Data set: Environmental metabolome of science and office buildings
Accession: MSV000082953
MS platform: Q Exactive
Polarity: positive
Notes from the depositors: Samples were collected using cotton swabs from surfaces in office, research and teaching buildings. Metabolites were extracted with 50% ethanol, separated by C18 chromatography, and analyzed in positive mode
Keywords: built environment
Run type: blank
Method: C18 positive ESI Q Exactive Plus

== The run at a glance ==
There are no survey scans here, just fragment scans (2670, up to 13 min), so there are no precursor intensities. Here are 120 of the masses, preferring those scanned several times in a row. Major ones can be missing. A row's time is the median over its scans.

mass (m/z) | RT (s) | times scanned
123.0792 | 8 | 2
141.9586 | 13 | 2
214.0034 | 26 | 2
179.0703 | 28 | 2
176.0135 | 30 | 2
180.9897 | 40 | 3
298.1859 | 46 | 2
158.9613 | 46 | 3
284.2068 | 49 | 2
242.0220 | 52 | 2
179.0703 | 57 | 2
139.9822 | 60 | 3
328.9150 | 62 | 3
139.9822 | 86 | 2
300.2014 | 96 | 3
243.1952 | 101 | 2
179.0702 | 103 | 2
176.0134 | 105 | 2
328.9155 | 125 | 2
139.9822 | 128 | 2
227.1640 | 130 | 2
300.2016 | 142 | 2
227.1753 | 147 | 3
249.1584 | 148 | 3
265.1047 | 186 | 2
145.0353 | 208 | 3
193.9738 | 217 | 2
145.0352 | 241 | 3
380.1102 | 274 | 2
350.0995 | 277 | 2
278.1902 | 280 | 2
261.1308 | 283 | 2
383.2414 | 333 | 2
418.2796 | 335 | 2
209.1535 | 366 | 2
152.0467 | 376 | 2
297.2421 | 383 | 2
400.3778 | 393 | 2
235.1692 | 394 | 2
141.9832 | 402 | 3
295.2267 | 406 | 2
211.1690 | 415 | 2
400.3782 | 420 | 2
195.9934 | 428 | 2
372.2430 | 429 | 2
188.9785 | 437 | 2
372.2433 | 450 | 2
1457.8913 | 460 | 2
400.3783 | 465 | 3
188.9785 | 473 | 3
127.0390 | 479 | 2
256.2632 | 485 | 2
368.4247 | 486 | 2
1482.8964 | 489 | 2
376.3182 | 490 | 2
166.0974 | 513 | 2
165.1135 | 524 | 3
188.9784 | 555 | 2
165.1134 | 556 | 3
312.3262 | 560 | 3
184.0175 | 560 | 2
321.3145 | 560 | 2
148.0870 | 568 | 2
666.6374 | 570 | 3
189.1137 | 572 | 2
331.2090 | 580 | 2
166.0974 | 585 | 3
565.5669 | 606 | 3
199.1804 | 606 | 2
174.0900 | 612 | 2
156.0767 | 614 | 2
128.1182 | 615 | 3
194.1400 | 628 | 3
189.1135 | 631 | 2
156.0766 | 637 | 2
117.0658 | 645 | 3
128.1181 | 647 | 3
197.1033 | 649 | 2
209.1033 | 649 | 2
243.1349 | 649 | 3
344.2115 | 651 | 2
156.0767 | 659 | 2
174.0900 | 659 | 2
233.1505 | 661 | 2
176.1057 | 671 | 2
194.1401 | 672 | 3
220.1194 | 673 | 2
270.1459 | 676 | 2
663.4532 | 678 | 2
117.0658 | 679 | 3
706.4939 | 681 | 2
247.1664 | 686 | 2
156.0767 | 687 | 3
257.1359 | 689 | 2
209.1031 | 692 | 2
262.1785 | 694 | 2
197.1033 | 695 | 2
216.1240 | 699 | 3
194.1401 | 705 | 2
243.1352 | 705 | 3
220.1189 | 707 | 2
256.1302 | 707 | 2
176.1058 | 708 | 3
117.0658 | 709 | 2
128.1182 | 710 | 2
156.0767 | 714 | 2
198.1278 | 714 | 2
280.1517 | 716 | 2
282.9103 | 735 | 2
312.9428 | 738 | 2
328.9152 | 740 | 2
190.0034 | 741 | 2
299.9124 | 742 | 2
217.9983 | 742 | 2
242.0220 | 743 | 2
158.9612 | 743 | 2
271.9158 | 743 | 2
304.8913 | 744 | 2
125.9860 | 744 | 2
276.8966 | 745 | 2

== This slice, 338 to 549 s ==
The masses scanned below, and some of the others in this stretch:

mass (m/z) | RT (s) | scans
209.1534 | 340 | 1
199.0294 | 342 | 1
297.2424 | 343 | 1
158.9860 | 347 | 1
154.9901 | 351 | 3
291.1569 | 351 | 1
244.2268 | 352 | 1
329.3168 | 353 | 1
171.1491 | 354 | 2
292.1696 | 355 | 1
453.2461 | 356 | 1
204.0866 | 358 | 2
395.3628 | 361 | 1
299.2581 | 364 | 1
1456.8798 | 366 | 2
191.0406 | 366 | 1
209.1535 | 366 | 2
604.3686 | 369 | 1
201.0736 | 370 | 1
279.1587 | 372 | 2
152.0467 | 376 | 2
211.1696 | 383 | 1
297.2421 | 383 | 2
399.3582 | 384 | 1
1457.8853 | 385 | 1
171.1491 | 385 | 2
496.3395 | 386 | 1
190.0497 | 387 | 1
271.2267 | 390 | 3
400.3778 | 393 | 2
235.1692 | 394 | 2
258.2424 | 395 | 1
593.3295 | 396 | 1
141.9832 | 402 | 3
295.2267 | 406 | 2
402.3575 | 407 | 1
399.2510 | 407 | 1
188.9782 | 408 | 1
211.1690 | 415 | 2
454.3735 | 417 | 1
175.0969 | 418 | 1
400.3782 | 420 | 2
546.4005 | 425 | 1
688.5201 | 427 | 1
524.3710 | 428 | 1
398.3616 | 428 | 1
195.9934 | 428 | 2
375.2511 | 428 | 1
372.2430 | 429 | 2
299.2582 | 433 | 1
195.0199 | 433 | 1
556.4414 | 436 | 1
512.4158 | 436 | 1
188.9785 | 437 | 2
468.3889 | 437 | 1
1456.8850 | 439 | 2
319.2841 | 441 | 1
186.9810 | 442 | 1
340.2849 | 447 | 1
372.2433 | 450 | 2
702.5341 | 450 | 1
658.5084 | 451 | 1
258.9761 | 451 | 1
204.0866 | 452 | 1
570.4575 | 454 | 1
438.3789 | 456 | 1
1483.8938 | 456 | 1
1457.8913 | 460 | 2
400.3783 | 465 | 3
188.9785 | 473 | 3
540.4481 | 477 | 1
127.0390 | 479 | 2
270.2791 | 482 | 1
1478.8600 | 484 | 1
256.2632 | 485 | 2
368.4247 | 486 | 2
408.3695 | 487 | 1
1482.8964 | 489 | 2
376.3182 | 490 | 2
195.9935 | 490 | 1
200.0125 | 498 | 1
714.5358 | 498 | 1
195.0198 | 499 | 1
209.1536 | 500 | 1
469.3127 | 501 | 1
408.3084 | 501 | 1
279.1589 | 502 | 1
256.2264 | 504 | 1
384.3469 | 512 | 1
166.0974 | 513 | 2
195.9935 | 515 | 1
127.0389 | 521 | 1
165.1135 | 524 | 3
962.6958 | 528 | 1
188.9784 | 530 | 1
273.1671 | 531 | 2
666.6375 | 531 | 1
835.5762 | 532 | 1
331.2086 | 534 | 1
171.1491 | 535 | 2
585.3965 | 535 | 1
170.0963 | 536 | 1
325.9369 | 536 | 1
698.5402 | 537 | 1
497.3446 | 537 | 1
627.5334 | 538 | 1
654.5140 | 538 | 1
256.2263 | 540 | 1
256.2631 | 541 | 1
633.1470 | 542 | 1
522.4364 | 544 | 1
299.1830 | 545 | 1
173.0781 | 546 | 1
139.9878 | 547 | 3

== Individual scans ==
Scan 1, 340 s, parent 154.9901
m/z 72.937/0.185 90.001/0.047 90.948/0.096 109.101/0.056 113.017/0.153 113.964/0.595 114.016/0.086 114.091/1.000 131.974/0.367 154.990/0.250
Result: Likely iron adduct ion: FeC4H7N2O+.

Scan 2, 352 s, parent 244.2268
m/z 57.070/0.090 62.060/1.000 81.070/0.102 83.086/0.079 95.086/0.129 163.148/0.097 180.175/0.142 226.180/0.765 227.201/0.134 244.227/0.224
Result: N-acylethanolamine; NAE 12:0; C14H29NO2; [M+H]+.

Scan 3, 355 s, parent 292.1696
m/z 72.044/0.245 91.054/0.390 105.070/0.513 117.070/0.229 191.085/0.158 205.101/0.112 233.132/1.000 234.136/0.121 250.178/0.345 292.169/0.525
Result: Likely formula C20H21NO ([M+H]+, ion C20H22NO+).

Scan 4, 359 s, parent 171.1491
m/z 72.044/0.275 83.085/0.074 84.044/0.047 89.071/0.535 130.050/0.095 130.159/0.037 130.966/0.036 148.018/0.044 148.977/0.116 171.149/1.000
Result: Likely formula C9H18N2O ([M+H]+, ion C9H19N2O+).
Candidates for C9H18N2O [M+H]+, with the chance of each: 3-Cyclohexyl-1,1-dimethylurea, CN(C)C(=O)NC1CCCCC1 0.14 | other 0.86

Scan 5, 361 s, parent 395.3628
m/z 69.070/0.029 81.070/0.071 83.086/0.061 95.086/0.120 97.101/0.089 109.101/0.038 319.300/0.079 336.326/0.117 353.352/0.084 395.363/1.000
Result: The ion is C24H47N2O2+.

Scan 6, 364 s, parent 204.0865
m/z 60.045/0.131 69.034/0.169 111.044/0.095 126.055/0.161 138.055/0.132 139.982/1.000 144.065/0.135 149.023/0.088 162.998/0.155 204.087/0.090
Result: The ion is C8H14NO5+. Some main peaks are unassigned, so the spectrum may be mixed.

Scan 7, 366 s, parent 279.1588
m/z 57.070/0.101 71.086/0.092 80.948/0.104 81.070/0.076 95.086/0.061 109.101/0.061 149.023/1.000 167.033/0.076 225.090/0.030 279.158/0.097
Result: Likely formula C16H22O4 ([M+H]+, ion C16H23O4+). Likely class: Benzene and substituted derivatives.
Candidates for C16H22O4 [M+H]+, with the chance of each: Dibutyl phthalate, CCCCOC(=O)c1ccccc1C(=O)OCCCC 0.13 | Diisobutyl phthalate, CC(C)COC(=O)c1ccccc1C(=O)OCC(C)C 0.05 | O=C1CCC2(CC1)OOC1(O2)C2CC3CC(C2)CC1C3 0.04 | MEHP, CCCCC(CC)COC(=O)c1ccccc1C(=O)O 0.03 | other 0.75

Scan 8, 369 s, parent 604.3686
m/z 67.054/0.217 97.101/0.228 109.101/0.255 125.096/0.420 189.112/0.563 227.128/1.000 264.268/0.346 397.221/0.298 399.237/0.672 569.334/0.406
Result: The ion is C30H54NO11+.

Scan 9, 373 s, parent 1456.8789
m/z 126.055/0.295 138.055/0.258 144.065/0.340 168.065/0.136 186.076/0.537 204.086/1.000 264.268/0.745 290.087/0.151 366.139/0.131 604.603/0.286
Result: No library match. No confident formula. By mass alone: 168.065 C8H10NO3+, 144.065 C6H10NO3+, 138.055 C7H8NO2+, 126.055 C6H8NO2+.

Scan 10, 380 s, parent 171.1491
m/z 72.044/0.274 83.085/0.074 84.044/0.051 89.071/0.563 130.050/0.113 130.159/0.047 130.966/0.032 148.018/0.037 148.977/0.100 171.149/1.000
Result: Likely formula C9H18N2O ([M+H]+, ion C9H19N2O+).
Candidates for C9H18N2O [M+H]+, with the chance of each: 3-Cyclohexyl-1,1-dimethylurea, CN(C)C(=O)NC1CCCCC1 0.14 | other 0.86

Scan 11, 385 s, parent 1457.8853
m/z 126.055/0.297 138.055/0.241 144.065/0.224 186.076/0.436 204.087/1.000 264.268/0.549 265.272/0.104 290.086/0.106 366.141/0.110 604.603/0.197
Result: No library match. No confident formula. By mass alone: 144.065 C6H10NO3+, 138.055 C7H8NO2+, 126.055 C6H8NO2+.

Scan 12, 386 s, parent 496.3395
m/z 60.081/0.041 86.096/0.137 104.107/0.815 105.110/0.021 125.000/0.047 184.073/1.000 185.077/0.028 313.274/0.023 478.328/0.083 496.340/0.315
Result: Level 3: LPC 16:0 | C24H50NO7P | [M+H]+.

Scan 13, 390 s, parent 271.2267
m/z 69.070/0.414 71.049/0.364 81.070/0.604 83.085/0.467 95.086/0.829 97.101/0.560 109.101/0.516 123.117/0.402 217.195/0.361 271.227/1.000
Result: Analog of FA 18:2;O; mass difference -26.0157, -C2H2. Likely C16H30O3, observed as [M+H]+. Likely change: C2H2 fewer. The formula is firmer than the structure.

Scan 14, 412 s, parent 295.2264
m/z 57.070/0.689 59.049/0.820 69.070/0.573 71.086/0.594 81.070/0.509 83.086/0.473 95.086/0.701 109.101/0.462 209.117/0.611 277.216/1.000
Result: The ion is C18H31O3+.

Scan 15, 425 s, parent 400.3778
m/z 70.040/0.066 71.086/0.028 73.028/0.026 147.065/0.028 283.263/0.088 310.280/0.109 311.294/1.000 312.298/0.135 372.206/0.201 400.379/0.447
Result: The ion is C24H50NO3+.
Candidates for C24H50NO3 [M]+, with the chance of each: 2-hydroxyethyl-dimethyl-(2-octadecanoyloxyethyl)azanium, CCCCCCCCCCCCCCCCCC(=O)OCC[N+](C)(C)CCO 0.42 | other 0.58

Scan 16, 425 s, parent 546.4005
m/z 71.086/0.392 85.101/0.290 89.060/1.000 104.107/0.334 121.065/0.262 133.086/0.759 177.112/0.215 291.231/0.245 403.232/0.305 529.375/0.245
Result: The ion is C29H56NO8+. Likely class: Phenol ethers.

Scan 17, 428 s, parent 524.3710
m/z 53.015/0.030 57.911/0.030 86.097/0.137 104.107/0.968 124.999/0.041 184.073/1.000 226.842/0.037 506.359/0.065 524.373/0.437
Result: Fragments are those of a lysophosphatidylcholine. Mass fits LPC 18:0, C26H54NO7P, as [M+H]+. Branching and the place of the chain on the backbone are not determined.

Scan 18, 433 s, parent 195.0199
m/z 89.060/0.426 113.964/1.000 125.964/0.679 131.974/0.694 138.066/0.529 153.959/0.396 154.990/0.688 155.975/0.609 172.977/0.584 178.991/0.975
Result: Reads as inorganic or metal-containing ion.

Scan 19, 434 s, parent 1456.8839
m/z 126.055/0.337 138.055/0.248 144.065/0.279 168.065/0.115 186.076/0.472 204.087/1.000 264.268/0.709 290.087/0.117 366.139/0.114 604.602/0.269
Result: [M+H]+ of C71H129N3O27; a weak lead is CCCCCCCCCCCCCC=CC(O)C(COC1OC(CO)C(OC2OC(CO)C(OC3OC(CO)C(O)C(O)C3NC(C)=O)C(OC3(C(=O)O)CC(O)C(NC(=O)CO)C(C(O)C(O)CO)O3)C2O)C(O)C1O)NC(=O)CCCCCCCCCCCCCCCCCCCCC or something close to it. Likely class: Sphingolipids.
Candidates for C71H129N3O27 [M+H]+, with the chance of each: CCCCCCCCCCCCCC=CC(O)C(COC1OC(CO)C(OC2OC(CO)C(OC3OC(CO)C(O)C(O)C3NC(C)=O)C(OC3(C(=O)O)CC(O)C(NC(=O)CO)C(C(O)C(O)CO)O3)C2O)C(O)C1O)NC(=O)CCCCCCCCCCCCCCCCCCCCC 0.28 | other 0.72

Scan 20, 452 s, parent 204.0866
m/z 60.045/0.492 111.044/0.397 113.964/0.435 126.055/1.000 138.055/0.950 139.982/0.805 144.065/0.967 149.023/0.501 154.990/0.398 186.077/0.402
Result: [M+H-H2O]+ of C8H15NO6; a weak lead is N-acetylglucosamine, CC(=O)NC1C(O)OC(CO)C(O)C1O or something close to it. Likely class: Organooxygen compounds.
Candidates for C8H15NO6 [M+H-H2O]+, with the chance of each: N-acetylglucosamine, CC(=O)NC1C(O)OC(CO)C(O)C1O 0.30 | N-Acetyl-D-Mannosamine, CC(=O)NC(C=O)C(O)C(O)C(O)CO 0.05 | other 0.65

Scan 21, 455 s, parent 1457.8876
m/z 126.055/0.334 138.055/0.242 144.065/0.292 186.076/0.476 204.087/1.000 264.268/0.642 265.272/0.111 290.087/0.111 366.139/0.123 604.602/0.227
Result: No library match. No confident formula. By mass alone: 144.065 C6H10NO3+, 138.055 C7H8NO2+, 126.055 C6H8NO2+.

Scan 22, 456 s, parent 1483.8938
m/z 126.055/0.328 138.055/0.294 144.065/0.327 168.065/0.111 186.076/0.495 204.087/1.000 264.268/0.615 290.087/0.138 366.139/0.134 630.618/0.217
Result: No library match. No confident formula. By mass alone: 168.065 C8H10NO3+, 144.065 C6H10NO3+, 138.055 C7H8NO2+, 126.055 C6H8NO2+.

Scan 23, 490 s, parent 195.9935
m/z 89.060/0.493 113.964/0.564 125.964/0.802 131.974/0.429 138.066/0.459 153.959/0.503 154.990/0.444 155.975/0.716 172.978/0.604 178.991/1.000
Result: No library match. No confident formula.

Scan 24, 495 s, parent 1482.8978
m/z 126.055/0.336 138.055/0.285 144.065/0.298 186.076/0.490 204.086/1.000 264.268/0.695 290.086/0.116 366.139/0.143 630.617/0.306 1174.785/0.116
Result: Likely formula C73H131N3O27 ([M+H]+, ion C73H132N3O27+).

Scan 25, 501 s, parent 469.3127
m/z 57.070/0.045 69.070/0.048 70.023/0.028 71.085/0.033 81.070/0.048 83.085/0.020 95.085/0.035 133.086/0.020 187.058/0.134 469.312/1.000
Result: Ion formula probably C24H46NaO7+. Possibly formed in the source.

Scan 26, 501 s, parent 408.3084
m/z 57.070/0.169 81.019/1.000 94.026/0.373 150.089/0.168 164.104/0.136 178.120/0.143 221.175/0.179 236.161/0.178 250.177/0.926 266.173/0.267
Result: Likely formula C22H43NO4 ([M+Na]+, ion C22H43NNaO4+). A better scan would help confirm this.

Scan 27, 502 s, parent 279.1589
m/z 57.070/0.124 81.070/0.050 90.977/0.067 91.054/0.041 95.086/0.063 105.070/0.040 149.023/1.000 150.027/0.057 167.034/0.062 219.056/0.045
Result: [M+H]+ of C16H22O4; a weak lead is Dibutyl phthalate, CCCCOC(=O)c1ccccc1C(=O)OCCCC or something close to it. Likely class: Benzene and substituted derivatives.

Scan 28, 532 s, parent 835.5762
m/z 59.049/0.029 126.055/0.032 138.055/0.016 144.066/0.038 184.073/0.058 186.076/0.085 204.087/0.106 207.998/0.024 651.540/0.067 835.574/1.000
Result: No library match. No confident formula. By mass alone: 144.066 C6H10NO3+, 138.055 C7H8NO2+, 126.055 C6H8NO2+, 59.049 C3H7O+.

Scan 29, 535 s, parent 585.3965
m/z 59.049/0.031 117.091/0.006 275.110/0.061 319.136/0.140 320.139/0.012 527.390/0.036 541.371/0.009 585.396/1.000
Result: Likely CCCCCCCCCCCCCCCCCC(=O)OCCOCCOCCOCCOCCOCC(=O)O or a close isomer (C30H58O9, [M+Na]+).

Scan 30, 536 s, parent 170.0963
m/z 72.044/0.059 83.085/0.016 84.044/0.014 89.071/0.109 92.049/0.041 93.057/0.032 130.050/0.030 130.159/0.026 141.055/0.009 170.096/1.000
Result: The ion is C12H12N+. Possibly formed in the source.

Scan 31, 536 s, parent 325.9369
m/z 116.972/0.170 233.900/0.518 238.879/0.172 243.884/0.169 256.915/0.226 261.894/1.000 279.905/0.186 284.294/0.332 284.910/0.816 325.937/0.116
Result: Reads as inorganic or metal-containing ion.

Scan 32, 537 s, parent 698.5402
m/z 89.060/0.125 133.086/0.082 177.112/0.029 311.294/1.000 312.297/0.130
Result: Likely CCCCCCCCCCCCCCCCCC(=O)OCCOCCOCCOCCOCCOCCOCCOCCOCCO or a close isomer (C36H72O11, [M+NH4]+).

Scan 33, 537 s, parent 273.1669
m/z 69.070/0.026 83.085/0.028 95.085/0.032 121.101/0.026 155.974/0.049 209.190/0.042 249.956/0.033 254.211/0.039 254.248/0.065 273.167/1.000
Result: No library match. No confident formula. By mass alone: 121.101 C9H13+, 95.085 C7H11+, 83.085 C6H11+, 69.070 C5H9+.

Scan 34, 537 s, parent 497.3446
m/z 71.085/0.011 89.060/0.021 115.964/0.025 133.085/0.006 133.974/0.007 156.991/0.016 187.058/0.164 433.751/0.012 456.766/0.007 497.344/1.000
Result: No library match. Ranked ion formulas (unconfirmed): C32H49O2S+, score 0.34; C26H50NaO7+, score 0.23. By mass alone: 89.060 C4H9O2+, 71.085 C5H11+.

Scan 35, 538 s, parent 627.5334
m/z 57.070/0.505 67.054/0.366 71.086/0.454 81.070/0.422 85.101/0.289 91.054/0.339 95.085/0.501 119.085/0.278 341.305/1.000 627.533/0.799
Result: Ion formula probably C41H71O4+.

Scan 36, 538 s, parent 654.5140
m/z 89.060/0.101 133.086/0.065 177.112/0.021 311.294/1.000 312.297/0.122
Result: Likely CCCCCCCCCCCCCCCCCC(=O)OCCOCCOCCOCCOCCOCCOCCOCCO or a close isomer (C34H68O10, [M+NH4]+).

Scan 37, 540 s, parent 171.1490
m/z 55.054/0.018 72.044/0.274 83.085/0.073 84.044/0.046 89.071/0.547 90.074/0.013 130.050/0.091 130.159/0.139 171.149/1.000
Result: [M+H]+ of C9H18N2O; best candidate, uncertain: 3-Cyclohexyl-1,1-dimethylurea, CN(C)C(=O)NC1CCCCC1.
Candidates for C9H18N2O [M+H]+, with the chance of each: 3-Cyclohexyl-1,1-dimethylurea, CN(C)C(=O)NC1CCCCC1 0.53 | other 0.47

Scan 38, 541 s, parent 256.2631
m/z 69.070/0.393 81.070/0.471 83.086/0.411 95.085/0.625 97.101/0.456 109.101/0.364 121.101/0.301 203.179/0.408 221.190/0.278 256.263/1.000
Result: Likely formula C16H33NO ([M+H]+, ion C16H34NO+).

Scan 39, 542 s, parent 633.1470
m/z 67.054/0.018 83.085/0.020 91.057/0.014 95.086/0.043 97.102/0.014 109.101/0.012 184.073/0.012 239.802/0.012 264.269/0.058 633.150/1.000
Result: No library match. No confident formula. By mass alone: 109.101 C8H13+, 97.102 C7H13+, 95.086 C7H11+, 83.085 C6H11+, 67.054 C5H7+.

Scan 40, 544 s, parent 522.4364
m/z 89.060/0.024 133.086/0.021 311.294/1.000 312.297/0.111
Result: The ion is C28H60NO7+. Some main peaks are unassigned, so the spectrum may be mixed.

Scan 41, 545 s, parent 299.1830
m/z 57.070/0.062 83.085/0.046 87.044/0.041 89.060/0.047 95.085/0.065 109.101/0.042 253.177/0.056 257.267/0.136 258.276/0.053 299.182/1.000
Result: Ion formula probably C14H28NaO5+. A better scan would help confirm this.
Candidates for C14H28O5 [M+Na]+, with the chance of each: 2,3,14-trihydroxytetradecanoic acid, O=C(O)C(O)C(O)CCCCCCCCCCCO 0.12 | other 0.88

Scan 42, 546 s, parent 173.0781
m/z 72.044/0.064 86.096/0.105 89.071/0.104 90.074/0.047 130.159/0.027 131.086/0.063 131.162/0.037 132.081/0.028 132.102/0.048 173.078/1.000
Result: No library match. No confident formula.

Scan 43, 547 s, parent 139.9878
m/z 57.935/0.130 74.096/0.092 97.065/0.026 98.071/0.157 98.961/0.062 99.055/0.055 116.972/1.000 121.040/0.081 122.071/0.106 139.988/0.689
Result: Reads as inorganic or metal-containing ion. A better scan would help confirm this.

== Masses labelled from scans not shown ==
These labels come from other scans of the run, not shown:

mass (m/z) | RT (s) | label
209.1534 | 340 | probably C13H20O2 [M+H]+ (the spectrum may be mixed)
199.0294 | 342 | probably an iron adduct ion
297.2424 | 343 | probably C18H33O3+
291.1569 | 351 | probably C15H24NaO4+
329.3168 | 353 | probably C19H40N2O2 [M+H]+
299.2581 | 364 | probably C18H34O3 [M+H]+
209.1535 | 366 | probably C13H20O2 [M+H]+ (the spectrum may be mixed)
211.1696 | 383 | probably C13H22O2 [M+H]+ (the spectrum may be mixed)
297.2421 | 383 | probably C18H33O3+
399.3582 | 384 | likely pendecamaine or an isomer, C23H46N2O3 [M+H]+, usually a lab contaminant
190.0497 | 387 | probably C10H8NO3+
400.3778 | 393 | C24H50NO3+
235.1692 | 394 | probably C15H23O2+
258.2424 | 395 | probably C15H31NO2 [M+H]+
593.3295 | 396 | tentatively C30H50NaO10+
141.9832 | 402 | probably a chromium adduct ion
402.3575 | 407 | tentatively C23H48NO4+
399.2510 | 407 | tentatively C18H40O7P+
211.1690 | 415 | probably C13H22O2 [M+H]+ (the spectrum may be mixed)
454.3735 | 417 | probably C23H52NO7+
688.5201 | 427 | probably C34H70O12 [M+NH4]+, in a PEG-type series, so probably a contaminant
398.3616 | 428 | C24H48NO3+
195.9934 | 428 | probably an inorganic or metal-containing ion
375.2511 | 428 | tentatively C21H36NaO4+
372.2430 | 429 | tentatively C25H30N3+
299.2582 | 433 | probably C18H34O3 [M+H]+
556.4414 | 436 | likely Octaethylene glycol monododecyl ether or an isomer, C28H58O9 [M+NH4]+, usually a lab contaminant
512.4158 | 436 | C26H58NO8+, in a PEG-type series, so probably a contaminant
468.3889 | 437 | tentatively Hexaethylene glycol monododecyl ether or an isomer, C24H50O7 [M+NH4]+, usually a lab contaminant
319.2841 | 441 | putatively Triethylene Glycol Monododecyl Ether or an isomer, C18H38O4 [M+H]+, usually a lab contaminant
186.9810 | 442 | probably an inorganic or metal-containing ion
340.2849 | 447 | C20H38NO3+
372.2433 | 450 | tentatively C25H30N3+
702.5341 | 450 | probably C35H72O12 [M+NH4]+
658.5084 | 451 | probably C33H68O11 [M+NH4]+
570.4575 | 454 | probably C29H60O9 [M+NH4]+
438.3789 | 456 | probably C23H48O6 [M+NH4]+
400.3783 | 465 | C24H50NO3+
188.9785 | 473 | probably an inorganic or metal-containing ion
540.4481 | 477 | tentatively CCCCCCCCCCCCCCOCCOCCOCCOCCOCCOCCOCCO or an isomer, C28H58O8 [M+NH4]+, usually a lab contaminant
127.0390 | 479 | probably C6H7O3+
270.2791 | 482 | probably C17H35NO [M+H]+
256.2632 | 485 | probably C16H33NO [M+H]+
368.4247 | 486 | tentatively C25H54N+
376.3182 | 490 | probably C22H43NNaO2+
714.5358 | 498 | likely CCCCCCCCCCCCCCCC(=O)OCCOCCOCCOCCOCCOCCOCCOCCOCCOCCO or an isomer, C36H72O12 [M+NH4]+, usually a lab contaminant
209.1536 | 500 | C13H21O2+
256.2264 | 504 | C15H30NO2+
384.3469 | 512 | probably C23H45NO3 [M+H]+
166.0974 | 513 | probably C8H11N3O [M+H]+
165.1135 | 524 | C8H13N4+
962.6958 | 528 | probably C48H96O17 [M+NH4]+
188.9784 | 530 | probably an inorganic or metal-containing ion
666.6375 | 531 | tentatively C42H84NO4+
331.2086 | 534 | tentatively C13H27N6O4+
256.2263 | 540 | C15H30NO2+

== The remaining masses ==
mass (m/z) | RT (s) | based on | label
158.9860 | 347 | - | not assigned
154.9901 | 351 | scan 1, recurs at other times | probably an iron adduct ion (perhaps background, or a peak's tail)
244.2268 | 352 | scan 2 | NAE 12:0, C14H29NO2 [M+H]+
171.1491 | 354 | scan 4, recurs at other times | probably C9H18N2O [M+H]+ (perhaps background, or a peak's tail)
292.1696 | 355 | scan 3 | probably C20H21NO [M+H]+
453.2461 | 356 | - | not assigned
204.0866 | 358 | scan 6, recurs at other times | probably C8H14NO5+ (the spectrum may be mixed) (perhaps background, or a peak's tail)
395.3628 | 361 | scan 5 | C24H47N2O2+
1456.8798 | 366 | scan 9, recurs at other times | not assigned (perhaps background, or a peak's tail)
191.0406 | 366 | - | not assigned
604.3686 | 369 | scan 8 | C30H54NO11+
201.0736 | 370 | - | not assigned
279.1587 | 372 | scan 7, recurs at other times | probably C16H22O4 [M+H]+ (perhaps background, or a peak's tail)
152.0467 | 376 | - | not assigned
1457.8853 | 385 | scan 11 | not assigned
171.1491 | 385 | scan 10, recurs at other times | probably C9H18N2O [M+H]+ (perhaps background, or a peak's tail)
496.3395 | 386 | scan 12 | LPC 16:0, C24H50NO7P [M+H]+
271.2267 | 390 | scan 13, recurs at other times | probably C16H30O3 [M+H]+ (perhaps background, or a peak's tail)
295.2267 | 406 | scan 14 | C18H31O3+
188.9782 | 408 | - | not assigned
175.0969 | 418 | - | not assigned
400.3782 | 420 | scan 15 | C24H50NO3+
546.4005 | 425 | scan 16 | C29H56NO8+
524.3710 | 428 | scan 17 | LPC 18:0, C26H54NO7P [M+H]+
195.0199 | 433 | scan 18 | probably an inorganic or metal-containing ion
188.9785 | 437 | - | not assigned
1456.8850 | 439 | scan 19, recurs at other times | tentatively CCCCCCCCCCCCCC=CC(O)C(COC1OC(CO)C(OC2OC(CO)C(OC3OC(CO)C(O)C(O)C3NC(C)=O)C(OC3(C(=O)O)CC(O)C(NC(=O)CO)C(C(O)C(O)CO)O3)C2O)C(O)C1O)NC(=O)CCCCCCCCCCCCCCCCCCCCC or an isomer, C71H129N3O27 [M+H]+ (perhaps background, or a peak's tail)
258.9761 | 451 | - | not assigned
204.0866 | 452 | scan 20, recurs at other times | tentatively N-acetylglucosamine or an isomer, C8H15NO6 [M+H-H2O]+ (perhaps background, or a peak's tail)
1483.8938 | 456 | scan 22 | not assigned
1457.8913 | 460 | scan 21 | not assigned
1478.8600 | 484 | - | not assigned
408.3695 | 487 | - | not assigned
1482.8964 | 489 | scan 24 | probably C73H131N3O27 [M+H]+
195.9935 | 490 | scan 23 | not assigned
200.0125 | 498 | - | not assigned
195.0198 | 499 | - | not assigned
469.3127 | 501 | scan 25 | tentatively C24H46NaO7+
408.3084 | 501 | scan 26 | probably C22H43NO4 [M+Na]+
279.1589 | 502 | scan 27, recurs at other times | tentatively Dibutyl phthalate or an isomer, C16H22O4 [M+H]+, usually a lab contaminant (perhaps background, or a peak's tail)
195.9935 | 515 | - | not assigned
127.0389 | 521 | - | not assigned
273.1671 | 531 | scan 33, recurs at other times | not assigned (perhaps background, or a peak's tail)
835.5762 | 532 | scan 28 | not assigned
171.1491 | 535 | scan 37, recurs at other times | tentatively 3-Cyclohexyl-1,1-dimethylurea, C9H18N2O [M+H]+ (perhaps background, or a peak's tail)
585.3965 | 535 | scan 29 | likely CCCCCCCCCCCCCCCCCC(=O)OCCOCCOCCOCCOCCOCC(=O)O or an isomer, C30H58O9 [M+Na]+, usually a lab contaminant
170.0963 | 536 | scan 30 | probably C12H12N+
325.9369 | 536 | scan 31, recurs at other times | probably an inorganic or metal-containing ion (perhaps background, or a peak's tail)
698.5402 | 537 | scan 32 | likely CCCCCCCCCCCCCCCCCC(=O)OCCOCCOCCOCCOCCOCCOCCOCCOCCO or an isomer, C36H72O11 [M+NH4]+, usually a lab contaminant
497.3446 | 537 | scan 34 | not assigned
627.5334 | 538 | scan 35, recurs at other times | tentatively C41H71O4+ (perhaps background, or a peak's tail)
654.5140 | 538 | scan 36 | likely CCCCCCCCCCCCCCCCCC(=O)OCCOCCOCCOCCOCCOCCOCCOCCO or an isomer, C34H68O10 [M+NH4]+, usually a lab contaminant
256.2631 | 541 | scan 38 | probably C16H33NO [M+H]+
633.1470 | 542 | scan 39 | not assigned
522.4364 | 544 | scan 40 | probably C28H60NO7+ (the spectrum may be mixed)
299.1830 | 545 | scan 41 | tentatively C14H28NaO5+
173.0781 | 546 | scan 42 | not assigned
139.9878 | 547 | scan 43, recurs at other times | probably an inorganic or metal-containing ion (perhaps background, or a peak's tail)